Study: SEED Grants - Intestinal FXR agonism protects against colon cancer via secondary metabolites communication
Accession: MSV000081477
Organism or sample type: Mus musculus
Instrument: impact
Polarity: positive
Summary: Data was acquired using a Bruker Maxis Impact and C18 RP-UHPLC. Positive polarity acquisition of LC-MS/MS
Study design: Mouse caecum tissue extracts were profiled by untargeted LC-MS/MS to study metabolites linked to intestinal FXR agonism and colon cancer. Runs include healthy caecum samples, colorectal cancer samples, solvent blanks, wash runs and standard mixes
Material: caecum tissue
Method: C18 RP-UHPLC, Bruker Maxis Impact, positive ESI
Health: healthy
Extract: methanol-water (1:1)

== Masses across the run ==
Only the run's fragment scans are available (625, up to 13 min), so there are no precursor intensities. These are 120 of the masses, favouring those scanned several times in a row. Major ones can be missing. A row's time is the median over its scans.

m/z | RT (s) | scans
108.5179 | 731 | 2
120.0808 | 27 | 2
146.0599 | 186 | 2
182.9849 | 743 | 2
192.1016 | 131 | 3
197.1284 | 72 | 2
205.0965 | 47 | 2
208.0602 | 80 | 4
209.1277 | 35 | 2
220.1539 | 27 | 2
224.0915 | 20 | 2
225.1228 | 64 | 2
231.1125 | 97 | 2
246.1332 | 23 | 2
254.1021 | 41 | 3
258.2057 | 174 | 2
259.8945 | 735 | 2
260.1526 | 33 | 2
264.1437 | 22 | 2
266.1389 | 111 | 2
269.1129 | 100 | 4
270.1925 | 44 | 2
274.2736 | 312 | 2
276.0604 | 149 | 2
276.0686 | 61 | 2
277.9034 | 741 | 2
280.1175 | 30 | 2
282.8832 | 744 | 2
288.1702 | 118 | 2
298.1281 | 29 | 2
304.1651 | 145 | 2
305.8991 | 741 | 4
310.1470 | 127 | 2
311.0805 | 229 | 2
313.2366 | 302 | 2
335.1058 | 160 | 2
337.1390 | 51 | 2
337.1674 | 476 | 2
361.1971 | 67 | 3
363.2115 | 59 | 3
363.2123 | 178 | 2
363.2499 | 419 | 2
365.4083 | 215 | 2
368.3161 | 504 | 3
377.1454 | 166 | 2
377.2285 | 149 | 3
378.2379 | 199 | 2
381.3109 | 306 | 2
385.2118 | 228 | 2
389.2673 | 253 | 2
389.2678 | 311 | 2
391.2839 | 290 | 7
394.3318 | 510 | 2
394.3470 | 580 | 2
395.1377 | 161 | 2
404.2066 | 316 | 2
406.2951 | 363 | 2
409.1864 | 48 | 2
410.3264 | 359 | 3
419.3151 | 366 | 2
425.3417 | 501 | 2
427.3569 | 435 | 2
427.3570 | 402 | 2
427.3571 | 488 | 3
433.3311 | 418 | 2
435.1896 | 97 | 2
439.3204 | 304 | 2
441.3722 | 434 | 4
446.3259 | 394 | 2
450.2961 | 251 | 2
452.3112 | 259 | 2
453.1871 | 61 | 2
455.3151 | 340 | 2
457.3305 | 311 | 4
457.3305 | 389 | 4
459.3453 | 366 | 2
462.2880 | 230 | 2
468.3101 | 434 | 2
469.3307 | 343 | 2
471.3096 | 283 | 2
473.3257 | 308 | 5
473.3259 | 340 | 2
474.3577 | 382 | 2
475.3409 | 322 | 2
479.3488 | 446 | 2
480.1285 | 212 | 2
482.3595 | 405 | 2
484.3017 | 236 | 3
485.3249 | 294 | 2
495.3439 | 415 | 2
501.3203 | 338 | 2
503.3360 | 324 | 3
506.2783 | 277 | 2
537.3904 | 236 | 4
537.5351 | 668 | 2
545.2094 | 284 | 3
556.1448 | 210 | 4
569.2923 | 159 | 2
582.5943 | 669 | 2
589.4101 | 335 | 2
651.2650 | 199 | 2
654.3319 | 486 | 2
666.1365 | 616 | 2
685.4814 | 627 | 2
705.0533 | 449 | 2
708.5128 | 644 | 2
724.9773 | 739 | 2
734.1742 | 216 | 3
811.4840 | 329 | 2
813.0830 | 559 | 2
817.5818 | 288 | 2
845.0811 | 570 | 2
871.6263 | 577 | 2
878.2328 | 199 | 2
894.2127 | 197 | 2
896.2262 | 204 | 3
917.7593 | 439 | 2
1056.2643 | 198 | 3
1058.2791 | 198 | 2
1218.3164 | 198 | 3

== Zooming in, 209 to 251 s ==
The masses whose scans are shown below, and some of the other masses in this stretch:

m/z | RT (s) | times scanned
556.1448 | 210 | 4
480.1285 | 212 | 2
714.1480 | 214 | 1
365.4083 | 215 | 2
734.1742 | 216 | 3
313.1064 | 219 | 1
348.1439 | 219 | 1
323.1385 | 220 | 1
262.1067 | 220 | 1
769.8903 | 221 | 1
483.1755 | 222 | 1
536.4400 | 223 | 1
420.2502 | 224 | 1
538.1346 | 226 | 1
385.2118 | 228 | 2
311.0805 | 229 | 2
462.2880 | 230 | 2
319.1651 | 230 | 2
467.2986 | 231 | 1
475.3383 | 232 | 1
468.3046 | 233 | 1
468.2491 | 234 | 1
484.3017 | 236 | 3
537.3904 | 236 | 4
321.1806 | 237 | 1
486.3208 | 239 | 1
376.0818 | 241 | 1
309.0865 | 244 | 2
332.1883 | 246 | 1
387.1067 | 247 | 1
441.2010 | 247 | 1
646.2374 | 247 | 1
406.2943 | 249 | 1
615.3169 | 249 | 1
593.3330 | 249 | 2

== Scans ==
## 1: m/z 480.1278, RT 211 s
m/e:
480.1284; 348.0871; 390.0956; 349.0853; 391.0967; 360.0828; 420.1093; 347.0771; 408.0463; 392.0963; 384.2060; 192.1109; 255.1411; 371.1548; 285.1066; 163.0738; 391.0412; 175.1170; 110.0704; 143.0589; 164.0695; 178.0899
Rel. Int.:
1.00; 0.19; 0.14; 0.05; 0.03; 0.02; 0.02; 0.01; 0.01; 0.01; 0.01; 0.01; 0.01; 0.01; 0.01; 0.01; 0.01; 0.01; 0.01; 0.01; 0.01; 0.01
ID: Ion C25H22NO9+, likely [M+H]+ of C25H21NO9; structure open.
Structure candidates for C25H21NO9 [M+H]+, most likely first:
- O=C1OC2(c3ccc(O)cc3Oc3cc(O)ccc32)c2ccc(NC3OCC(O)C(O)C3O)cc21 (in silico) 0.10
- O=C1OC2(c3ccc(O)cc3Oc3cc(O)ccc32)c2cc(NC3OCC(O)C(O)C3O)ccc21 (in silico) 0.09
- other 0.81
Annotated peaks:
- 347.0771 = C17H15O8+
- 348.0871 = C20H14NO5+
- 349.0853 = C24H13O3+
- 390.0956 = C22H16NO6+ (loss of C3H6O3)
- 392.0963 = C18H18NO9+ (loss of C7H4)
- 480.1284 = C25H22NO9+ (precursor)

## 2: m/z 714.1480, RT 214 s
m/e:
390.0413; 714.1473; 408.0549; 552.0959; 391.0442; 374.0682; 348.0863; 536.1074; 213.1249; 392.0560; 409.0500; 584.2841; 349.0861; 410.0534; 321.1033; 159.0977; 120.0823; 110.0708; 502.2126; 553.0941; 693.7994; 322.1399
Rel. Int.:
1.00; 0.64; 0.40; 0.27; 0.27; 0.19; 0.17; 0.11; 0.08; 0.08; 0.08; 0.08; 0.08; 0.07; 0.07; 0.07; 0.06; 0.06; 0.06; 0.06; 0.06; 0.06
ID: Neutral losses: C6H10O5 to 552.0959, C12H20O10 to 390.0413. Small ions: 110.0708 C5H8N3+.

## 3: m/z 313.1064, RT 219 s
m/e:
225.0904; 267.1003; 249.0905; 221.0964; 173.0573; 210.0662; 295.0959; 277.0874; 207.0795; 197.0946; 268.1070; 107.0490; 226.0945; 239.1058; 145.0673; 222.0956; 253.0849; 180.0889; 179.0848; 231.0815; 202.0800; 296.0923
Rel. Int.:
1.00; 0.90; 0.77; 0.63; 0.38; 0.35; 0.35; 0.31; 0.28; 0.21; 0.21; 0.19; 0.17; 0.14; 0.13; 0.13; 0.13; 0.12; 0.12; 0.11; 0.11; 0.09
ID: Ion C18H17O5+, likely [M+H]+ of C18H16O5; structure open.
Annotated peaks:
- 107.0490 = C7H7O+
- 179.0848 = C14H11+
- 207.0795 = C15H11O+
- 221.0964 = C16H13O+ (loss of C2H4O4)
- 225.0904 = C15H13O2+ (loss of C3H4O3)
- 239.1058 = C16H15O2+ (loss of C2H2O3)
- 249.0905 = C17H13O2+ (loss of CH2O2 + H2O)
- 253.0849 = C16H13O3+ (loss of C2H4O2)
- 295.0959 = C18H15O4+ (loss of H2O)

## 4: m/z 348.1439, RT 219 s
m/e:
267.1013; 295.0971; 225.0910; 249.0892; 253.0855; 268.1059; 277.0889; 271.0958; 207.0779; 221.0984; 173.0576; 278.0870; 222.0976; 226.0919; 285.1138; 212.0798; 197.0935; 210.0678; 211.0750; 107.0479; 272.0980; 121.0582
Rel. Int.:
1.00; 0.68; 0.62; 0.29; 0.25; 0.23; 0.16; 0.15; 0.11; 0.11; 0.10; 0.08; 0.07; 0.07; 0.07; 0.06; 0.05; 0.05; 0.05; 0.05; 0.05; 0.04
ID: Ion C18H22NO6+, likely [M+NH4]+ of C18H18O6; structure open.
Annotated peaks:
- 211.0750 = C14H11O2+
- 222.0976 = C8H16NO6+
- 225.0910 = C15H13O2+
- 253.0855 = C16H13O3+
- 267.1013 = C17H15O3+
- 271.0958 = C16H15O4+ (loss of C2H7NO2)
- 295.0971 = C18H15O4+ (loss of 2 H2O + NH3)

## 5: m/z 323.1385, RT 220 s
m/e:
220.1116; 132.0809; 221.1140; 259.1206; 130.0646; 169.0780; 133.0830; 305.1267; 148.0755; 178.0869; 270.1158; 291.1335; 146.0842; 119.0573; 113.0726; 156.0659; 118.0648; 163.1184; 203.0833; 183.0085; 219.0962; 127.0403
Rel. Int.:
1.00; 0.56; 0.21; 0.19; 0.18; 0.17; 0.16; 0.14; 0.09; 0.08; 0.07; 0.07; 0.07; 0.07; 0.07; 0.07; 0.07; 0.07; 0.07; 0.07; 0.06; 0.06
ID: Ion C19H19N2O3+, likely [M+H]+ of C19H18N2O3; structure open.
Annotated peaks:
- 118.0648 = C8H8N+
- 130.0646 = C9H8N+
- 132.0809 = C9H10N+
- 148.0755 = C9H10NO+
- 156.0659 = C7H10NO3+
- 178.0869 = C10H12NO2+
- 220.1116 = C16H14N+
- 259.1206 = C15H17NO3+•

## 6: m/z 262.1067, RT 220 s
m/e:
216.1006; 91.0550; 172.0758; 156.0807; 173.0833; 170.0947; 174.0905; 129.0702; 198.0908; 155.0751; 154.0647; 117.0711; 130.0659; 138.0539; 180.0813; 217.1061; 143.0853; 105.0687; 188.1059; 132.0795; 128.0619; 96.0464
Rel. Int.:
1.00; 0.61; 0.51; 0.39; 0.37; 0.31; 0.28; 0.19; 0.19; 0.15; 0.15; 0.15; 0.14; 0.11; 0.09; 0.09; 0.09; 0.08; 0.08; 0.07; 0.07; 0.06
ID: The ion is C14H16NO4+. This scan alone may not settle the call.
Annotated peaks:
- 91.0550 = C7H7+
- 129.0702 = C10H9+
- 130.0659 = C9H8N+
- 138.0539 = C7H8NO2+
- 143.0853 = C11H11+
- 154.0647 = C11H8N+
- 156.0807 = C11H10N+
- 172.0758 = C11H10NO+ (loss of C3H6O3)
- 173.0833 = C11H11NO+•
- 174.0905 = C11H12NO+ (loss of C3H4O3)
- 180.0813 = C13H10N+
- 188.1059 = C12H14NO+ (loss of C2H2O3)
- 198.0908 = C13H12NO+ (loss of CH2O2 + H2O)

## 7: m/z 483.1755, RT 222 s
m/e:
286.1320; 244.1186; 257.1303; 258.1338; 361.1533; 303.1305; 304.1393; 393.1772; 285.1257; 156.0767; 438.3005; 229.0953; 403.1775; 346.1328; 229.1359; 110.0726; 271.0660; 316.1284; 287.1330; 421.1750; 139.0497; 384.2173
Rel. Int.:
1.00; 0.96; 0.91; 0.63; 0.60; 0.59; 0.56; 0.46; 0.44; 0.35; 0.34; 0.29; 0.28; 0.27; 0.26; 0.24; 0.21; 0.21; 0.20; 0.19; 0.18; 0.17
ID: Small ions: 156.0767 C6H10N3O2+, 139.0497 C6H7N2O2+.

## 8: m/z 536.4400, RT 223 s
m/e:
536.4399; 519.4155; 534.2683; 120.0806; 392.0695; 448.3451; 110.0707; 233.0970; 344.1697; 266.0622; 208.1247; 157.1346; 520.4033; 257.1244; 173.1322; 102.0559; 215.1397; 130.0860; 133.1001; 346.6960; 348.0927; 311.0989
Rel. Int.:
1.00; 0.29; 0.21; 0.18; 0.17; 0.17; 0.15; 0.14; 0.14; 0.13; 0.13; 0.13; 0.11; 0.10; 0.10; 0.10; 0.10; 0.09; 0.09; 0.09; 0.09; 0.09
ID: Best ion formula, uncertain: C31H58N3O4+. This scan alone may not settle the call.

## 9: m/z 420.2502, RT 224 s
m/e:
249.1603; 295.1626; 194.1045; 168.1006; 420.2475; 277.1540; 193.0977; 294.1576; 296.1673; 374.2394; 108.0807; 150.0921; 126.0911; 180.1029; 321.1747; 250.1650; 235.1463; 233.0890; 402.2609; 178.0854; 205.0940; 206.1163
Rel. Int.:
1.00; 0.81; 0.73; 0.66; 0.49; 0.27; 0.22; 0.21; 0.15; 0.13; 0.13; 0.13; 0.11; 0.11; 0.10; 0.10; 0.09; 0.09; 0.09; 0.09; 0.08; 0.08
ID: Best ion formula, uncertain: C22H34N3O5+.
Annotated peaks:
- 108.0807 = C7H10N+
- 126.0911 = C7H12NO+
- 150.0921 = C9H12NO+
- 178.0854 = C10H12NO2+
- 193.0977 = C10H13N2O2+
- 194.1045 = C10H14N2O2+•
- 249.1603 = C14H21N2O2+
- 277.1540 = C15H21N2O3+
- 294.1576 = C15H22N2O4+•
- 420.2475 = C22H34N3O5+ (precursor)

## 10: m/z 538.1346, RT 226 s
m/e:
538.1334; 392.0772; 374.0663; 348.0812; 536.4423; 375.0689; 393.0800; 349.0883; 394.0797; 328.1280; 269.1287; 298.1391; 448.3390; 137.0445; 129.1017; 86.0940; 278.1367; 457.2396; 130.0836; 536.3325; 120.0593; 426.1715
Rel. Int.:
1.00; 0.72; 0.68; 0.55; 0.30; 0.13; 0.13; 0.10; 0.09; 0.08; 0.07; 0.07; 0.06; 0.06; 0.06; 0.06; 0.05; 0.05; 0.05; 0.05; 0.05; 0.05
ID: Neutral losses: C6H10O4 to 392.0772. Small ions: 129.1017 C6H13N2O+.

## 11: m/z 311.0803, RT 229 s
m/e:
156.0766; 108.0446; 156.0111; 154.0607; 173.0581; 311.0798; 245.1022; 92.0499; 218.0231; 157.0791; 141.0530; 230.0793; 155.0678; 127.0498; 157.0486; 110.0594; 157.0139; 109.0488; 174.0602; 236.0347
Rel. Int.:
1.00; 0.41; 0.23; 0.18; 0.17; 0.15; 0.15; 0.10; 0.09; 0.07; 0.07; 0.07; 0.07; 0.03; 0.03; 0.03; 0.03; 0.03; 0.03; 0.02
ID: Likely Sulfadimethoxine, COc1cc(NS(=O)(=O)c2ccc(N)cc2)nc(OC)n1 (C12H14N4O4S, [M+H]+). Class: Benzene and substituted derivatives.
Structure candidates for C12H14N4O4S [M+H]+, most likely first:
- Sulfadimethoxine, COc1cc(NS(=O)(=O)c2ccc(N)cc2)nc(OC)n1 0.78
- sulphamoprine, COc1cc(OC)nc(NS(=O)(=O)c2ccc(N)cc2)n1 0.09
- Sulfadoxine, COc1ncnc(NS(=O)(=O)c2ccc(N)cc2)c1OC 0.05
- other 0.08
Annotated peaks:
- 92.0499 = C6H6N+ (*c1ccc(N)cc1)
- 108.0446 = C6H6NO+
- 154.0607 = C6H8N3O2+ (*Nc1cc(OC)nc(OC)n1)
- 156.0111 = C6H6NO2S+ (*S(=O)(=O)c1ccc(N)cc1)
- 156.0766 = C6H10N3O2+ (*Nc1cc(OC)nc(OC)n1)
- 173.0581 = C9H7N3O+•
- 218.0231 = C6H8N3O4S+ (*S(=O)(=O)Nc1cc(OC)nc(OC)n1)
- 245.1022 = C12H13N4O2+ (loss of H2O2S)
- 311.0798 = C12H15N4O4S+ (precursor)

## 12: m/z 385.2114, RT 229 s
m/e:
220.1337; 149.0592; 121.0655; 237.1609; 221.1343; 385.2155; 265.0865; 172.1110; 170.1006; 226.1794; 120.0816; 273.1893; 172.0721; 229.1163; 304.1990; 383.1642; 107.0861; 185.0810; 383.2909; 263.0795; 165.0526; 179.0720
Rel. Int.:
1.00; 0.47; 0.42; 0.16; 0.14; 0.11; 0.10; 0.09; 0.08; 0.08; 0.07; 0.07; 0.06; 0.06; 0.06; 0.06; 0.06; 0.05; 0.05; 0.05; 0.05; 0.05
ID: The ion is C22H29N2O4+.
Annotated peaks:
- 107.0861 = C8H11+
- 120.0816 = C8H10N+
- 121.0655 = C8H9O+
- 149.0592 = C9H9O2+
- 172.1110 = C12H14N+
- 185.0810 = C9H13O4+
- 220.1337 = C13H18NO2+
- 226.1794 = C13H24NO2+
- 385.2155 = C22H29N2O4+ (precursor)

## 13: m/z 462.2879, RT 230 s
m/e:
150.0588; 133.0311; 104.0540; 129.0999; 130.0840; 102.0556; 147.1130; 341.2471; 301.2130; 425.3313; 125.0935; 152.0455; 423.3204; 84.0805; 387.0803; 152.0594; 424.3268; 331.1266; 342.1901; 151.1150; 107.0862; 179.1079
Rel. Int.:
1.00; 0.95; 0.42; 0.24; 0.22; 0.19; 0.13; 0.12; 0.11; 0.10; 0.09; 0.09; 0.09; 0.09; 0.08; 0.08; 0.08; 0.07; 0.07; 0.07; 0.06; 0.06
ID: Best ion formula, uncertain: C23H44NO6S+. This scan alone may not settle the call.
Annotated peaks:
- 84.0805 = C5H10N+
- 102.0556 = C4H8NO2+
- 107.0862 = C8H11+
- 133.0311 = C5H9O2S+
- 150.0588 = C5H12NO2S+
- 342.1901 = C17H28NO6+

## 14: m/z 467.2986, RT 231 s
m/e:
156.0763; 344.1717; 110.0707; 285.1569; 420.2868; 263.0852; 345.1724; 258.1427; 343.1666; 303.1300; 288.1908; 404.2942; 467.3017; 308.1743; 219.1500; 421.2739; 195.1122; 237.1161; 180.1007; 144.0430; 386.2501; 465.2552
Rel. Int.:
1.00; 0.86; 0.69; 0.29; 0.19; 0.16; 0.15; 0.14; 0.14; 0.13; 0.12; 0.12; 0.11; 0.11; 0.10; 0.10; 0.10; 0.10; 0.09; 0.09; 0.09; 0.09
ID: Small ions: 156.0763 C6H10N3O2+, 110.0707 C5H8N3+. Possible markers: 110.0707 (histidine immonium).

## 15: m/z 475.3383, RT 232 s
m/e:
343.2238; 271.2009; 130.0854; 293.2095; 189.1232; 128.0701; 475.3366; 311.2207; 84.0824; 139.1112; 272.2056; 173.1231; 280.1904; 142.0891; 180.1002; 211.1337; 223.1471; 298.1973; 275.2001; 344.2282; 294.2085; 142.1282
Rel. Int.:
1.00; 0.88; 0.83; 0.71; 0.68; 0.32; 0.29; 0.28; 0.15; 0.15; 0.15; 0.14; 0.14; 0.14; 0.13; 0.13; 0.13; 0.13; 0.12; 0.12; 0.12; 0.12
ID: Small ions: 139.1112 C9H15O+, 128.0701 C6H10NO2+.

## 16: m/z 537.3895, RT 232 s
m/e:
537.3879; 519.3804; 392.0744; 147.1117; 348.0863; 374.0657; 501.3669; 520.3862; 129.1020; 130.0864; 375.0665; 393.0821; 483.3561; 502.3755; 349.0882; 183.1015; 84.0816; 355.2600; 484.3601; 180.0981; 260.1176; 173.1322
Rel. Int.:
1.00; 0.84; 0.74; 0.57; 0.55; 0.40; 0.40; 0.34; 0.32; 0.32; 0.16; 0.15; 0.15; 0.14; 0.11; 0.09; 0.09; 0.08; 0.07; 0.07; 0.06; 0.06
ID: Ion C30H53N2O6+, likely [M+H]+ of C30H52N2O6; structure open. Class: Steroids and steroid derivatives.
Annotated peaks:
- 84.0816 = C5H10N+
- 129.1020 = C6H13N2O+
- 130.0864 = C6H12NO2+
- 147.1117 = C6H15N2O2+
- 173.1322 = C13H17+
- 183.1015 = C10H15O3+
- 355.2600 = C19H35N2O4+
- 483.3561 = C30H47N2O3+ (loss of 3 H2O)
- 501.3669 = C30H49N2O4+ (loss of 2 H2O)
- 502.3755 = C30H50N2O4+•
- 519.3804 = C30H51N2O5+ (loss of H2O)
- 537.3879 = C30H53N2O6+ (precursor)

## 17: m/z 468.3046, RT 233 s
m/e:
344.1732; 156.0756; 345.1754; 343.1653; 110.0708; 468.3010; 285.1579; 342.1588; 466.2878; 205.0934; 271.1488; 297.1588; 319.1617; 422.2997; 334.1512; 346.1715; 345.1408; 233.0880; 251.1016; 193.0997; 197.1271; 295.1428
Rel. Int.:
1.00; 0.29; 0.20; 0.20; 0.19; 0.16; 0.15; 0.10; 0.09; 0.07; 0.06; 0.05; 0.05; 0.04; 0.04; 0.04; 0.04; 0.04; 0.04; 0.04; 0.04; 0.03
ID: Best ion formula, uncertain: C24H42N3O6+. This scan alone may not settle the call. Much of the strong signal is not assigned to this ion.

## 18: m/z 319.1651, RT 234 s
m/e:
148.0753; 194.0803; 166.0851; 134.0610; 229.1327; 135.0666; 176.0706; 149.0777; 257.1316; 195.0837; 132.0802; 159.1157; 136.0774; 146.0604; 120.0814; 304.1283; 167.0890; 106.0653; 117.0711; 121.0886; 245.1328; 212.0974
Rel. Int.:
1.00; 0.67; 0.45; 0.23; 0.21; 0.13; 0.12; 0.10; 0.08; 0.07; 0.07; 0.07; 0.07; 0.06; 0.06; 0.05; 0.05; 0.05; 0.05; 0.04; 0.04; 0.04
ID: Ion C17H23N2O4+, likely [M+H]+ of C17H22N2O4; structure open.
Annotated peaks:
- 106.0653 = C7H8N+
- 120.0814 = C8H10N+
- 132.0802 = C9H10N+
- 146.0604 = C9H8NO+
- 148.0753 = C9H10NO+
- 159.1157 = C12H15+
- 176.0706 = C10H10NO2+
- 194.0803 = C10H12NO3+
- 229.1327 = C14H17N2O+ (loss of C3H6O3)

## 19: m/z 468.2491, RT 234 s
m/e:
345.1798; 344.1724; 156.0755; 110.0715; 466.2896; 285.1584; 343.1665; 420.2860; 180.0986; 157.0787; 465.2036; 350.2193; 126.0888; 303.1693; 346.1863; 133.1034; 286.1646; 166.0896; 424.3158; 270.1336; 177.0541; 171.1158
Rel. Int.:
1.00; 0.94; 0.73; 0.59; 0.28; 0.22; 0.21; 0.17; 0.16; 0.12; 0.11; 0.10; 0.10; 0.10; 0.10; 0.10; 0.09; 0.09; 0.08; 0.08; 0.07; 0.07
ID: Best ion formula, uncertain: C26H34N3O5+. Possibly formed in the source.
Annotated peaks:
- 110.0715 = C5H8N3+
- 171.1158 = C13H15+
- 177.0541 = C10H9O3+
- 180.0986 = C5H14N3O4+
- 270.1336 = C13H20NO5+
- 303.1693 = C17H23N2O3+
- 344.1724 = C19H24N2O4+•
- 345.1798 = C19H25N2O4+
- 350.2193 = C19H30N2O4+•

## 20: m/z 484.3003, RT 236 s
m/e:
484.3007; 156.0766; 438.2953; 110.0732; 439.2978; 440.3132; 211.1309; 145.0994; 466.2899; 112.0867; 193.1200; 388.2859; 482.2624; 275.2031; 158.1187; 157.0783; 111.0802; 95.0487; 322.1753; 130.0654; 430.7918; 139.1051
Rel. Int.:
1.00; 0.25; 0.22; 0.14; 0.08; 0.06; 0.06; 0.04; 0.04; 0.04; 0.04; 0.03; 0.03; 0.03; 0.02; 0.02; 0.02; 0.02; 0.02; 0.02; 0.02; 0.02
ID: Best ion formula, uncertain: C24H42N3O7+.
Annotated peaks:
- 95.0487 = C6H7O+
- 111.0802 = C7H11O+
- 112.0867 = C5H10N3+
- 130.0654 = C9H8N+
- 156.0766 = C6H10N3O2+
- 193.1200 = C10H15N3O+•
- 211.1309 = C10H17N3O2+•
- 322.1753 = C16H24N3O4+
- 438.2953 = C23H40N3O5+ (loss of CH2O2)
- 466.2899 = C24H40N3O6+ (loss of H2O)
- 484.3007 = C24H42N3O7+ (precursor)

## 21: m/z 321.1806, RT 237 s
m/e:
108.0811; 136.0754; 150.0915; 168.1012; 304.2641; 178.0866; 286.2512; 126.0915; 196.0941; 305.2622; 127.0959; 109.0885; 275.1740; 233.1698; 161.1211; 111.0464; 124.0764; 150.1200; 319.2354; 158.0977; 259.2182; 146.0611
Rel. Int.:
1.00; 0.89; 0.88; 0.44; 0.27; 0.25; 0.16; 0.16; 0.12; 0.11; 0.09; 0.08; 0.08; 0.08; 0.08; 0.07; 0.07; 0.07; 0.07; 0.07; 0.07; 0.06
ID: Ion C17H25N2O4+, likely [M+H]+ of C17H24N2O4; structure open.
Annotated peaks:
- 108.0811 = C7H10N+
- 124.0764 = C7H10NO+
- 126.0915 = C7H12NO+
- 136.0754 = C8H10NO+
- 150.0915 = C9H12NO+
- 168.1012 = C9H14NO2+
- 178.0866 = C10H12NO2+

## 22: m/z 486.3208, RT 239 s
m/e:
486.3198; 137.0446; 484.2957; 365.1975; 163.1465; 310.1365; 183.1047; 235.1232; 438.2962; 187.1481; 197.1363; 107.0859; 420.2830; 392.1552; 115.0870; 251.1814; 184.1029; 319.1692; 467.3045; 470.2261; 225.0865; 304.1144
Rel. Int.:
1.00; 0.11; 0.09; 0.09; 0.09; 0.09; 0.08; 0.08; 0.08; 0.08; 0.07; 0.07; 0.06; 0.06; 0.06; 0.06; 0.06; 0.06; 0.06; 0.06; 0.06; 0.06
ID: Best ion formula, uncertain: C29H44NO5+.

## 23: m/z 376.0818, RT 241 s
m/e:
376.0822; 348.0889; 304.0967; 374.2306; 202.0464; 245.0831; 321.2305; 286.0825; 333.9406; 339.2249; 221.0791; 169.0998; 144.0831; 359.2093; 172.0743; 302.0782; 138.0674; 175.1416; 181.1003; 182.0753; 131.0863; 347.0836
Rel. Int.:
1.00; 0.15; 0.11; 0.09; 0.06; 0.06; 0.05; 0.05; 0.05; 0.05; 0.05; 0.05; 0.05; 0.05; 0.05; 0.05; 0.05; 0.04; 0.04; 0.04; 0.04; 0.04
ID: Best ion formula, uncertain: C21H14NO6+. This scan alone may not settle the call.

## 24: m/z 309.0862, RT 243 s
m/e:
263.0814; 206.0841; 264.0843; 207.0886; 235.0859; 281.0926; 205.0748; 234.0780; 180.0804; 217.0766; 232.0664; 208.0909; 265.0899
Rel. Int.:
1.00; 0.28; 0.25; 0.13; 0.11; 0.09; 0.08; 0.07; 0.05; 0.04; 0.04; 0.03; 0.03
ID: Likely Flazin, O=C(O)c1cc2c([nH]c3ccccc32)c(-c2ccc(CO)o2)n1 (C17H12N2O4, [M+H]+).
Structure candidates for C17H12N2O4 [M+H]+, most likely first:
- Flazin, O=C(O)c1cc2c([nH]c3ccccc32)c(-c2ccc(CO)o2)n1 0.81
- other 0.19
Annotated peaks:
- 180.0804 = C13H10N+
- 206.0841 = C14H10N2+•
- 217.0766 = C15H9N2+ (loss of C2H4O4)
- 235.0859 = C15H11N2O+ (loss of C2H2O3)
- 263.0814 = C16H11N2O2+ (loss of CH2O2)
- 281.0926 = C16H13N2O3+ (loss of CO)

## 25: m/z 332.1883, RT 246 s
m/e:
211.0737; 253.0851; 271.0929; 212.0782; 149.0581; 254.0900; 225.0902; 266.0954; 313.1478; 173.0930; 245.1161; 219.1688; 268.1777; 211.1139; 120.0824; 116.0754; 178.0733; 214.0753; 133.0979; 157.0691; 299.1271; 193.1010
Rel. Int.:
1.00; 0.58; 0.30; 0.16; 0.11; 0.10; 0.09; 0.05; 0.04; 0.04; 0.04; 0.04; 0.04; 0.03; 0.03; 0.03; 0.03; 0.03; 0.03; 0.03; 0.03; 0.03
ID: Best ion formula, uncertain: C16H30NO4S+. This scan alone may not settle the call. Much of the strong signal is not assigned to this ion.

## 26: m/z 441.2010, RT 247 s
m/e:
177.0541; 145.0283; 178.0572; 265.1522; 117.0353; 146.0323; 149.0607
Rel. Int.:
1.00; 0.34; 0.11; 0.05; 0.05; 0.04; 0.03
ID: C24H28N2O6, [M+H]+: Diferuloyl putrescine or an isomer (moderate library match). COc1cc(C=CC(=O)NCCCCNC(=O)C=Cc2ccc(O)c(OC)c2)ccc1O. Class: Phenols.
Annotated peaks:
- 145.0283 = C9H5O2+
- 177.0541 = C10H9O3+

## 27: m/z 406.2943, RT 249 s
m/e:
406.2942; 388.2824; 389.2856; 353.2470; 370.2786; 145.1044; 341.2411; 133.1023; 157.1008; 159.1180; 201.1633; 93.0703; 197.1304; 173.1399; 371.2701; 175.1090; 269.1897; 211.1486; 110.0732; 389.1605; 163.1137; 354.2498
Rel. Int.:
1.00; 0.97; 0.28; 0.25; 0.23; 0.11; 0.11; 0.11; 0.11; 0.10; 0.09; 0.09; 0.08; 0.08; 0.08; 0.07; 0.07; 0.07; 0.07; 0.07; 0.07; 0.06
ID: The ion is C24H40NO4+. This scan alone may not settle the call.

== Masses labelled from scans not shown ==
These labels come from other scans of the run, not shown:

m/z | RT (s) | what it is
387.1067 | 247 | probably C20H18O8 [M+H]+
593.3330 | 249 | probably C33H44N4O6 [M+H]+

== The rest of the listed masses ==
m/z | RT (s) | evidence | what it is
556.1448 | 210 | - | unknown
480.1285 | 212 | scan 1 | probably C25H21NO9 [M+H]+
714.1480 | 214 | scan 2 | unknown
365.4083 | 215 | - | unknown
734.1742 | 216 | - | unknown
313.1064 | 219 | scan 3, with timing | probably [M+H-H2O]+ of the molecule that gives 348.1439 (C18H18O6)
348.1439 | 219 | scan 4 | probably C18H18O6 [M+NH4]+
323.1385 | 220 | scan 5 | probably C19H18N2O3 [M+H]+
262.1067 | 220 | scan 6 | probably C14H16NO4+
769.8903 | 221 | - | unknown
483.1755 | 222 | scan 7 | unknown
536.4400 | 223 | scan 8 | tentatively C31H58N3O4+
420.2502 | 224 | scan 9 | tentatively C22H34N3O5+
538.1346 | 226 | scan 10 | unknown
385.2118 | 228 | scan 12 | C22H29N2O4+
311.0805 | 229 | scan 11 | likely Sulfadimethoxine, C12H14N4O4S [M+H]+, often an added standard
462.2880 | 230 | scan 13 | tentatively C23H44NO6S+
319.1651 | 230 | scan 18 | probably C17H22N2O4 [M+H]+
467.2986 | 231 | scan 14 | unknown
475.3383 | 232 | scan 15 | unknown
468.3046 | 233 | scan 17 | tentatively C24H42N3O6+ (the spectrum may be mixed)
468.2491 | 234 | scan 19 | tentatively C26H34N3O5+
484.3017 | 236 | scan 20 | tentatively C24H42N3O7+
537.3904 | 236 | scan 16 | probably C30H52N2O6 [M+H]+
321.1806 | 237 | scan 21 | probably C17H24N2O4 [M+H]+
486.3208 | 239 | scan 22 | tentatively C29H44NO5+
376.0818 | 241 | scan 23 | tentatively C21H14NO6+
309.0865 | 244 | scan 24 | likely Flazin, C17H12N2O4 [M+H]+
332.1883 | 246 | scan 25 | tentatively C16H30NO4S+ (the spectrum may be mixed)
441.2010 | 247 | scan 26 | tentatively Diferuloyl putrescine or an isomer, C24H28N2O6 [M+H]+
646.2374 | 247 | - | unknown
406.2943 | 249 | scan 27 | probably C24H40NO4+
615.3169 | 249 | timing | probably [M+Na]+ of the molecule that gives 593.3330 (C33H44N4O6)

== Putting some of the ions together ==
- At 219 s, 2 masses probably come from one molecule, C18H18O6: 348.1439 [M+NH4]+ and 313.1064 [M+H-H2O]+.
- At 249 s, 2 masses probably come from one molecule, C33H44N4O6: 593.3330 [M+H]+ and 615.3169 [M+Na]+.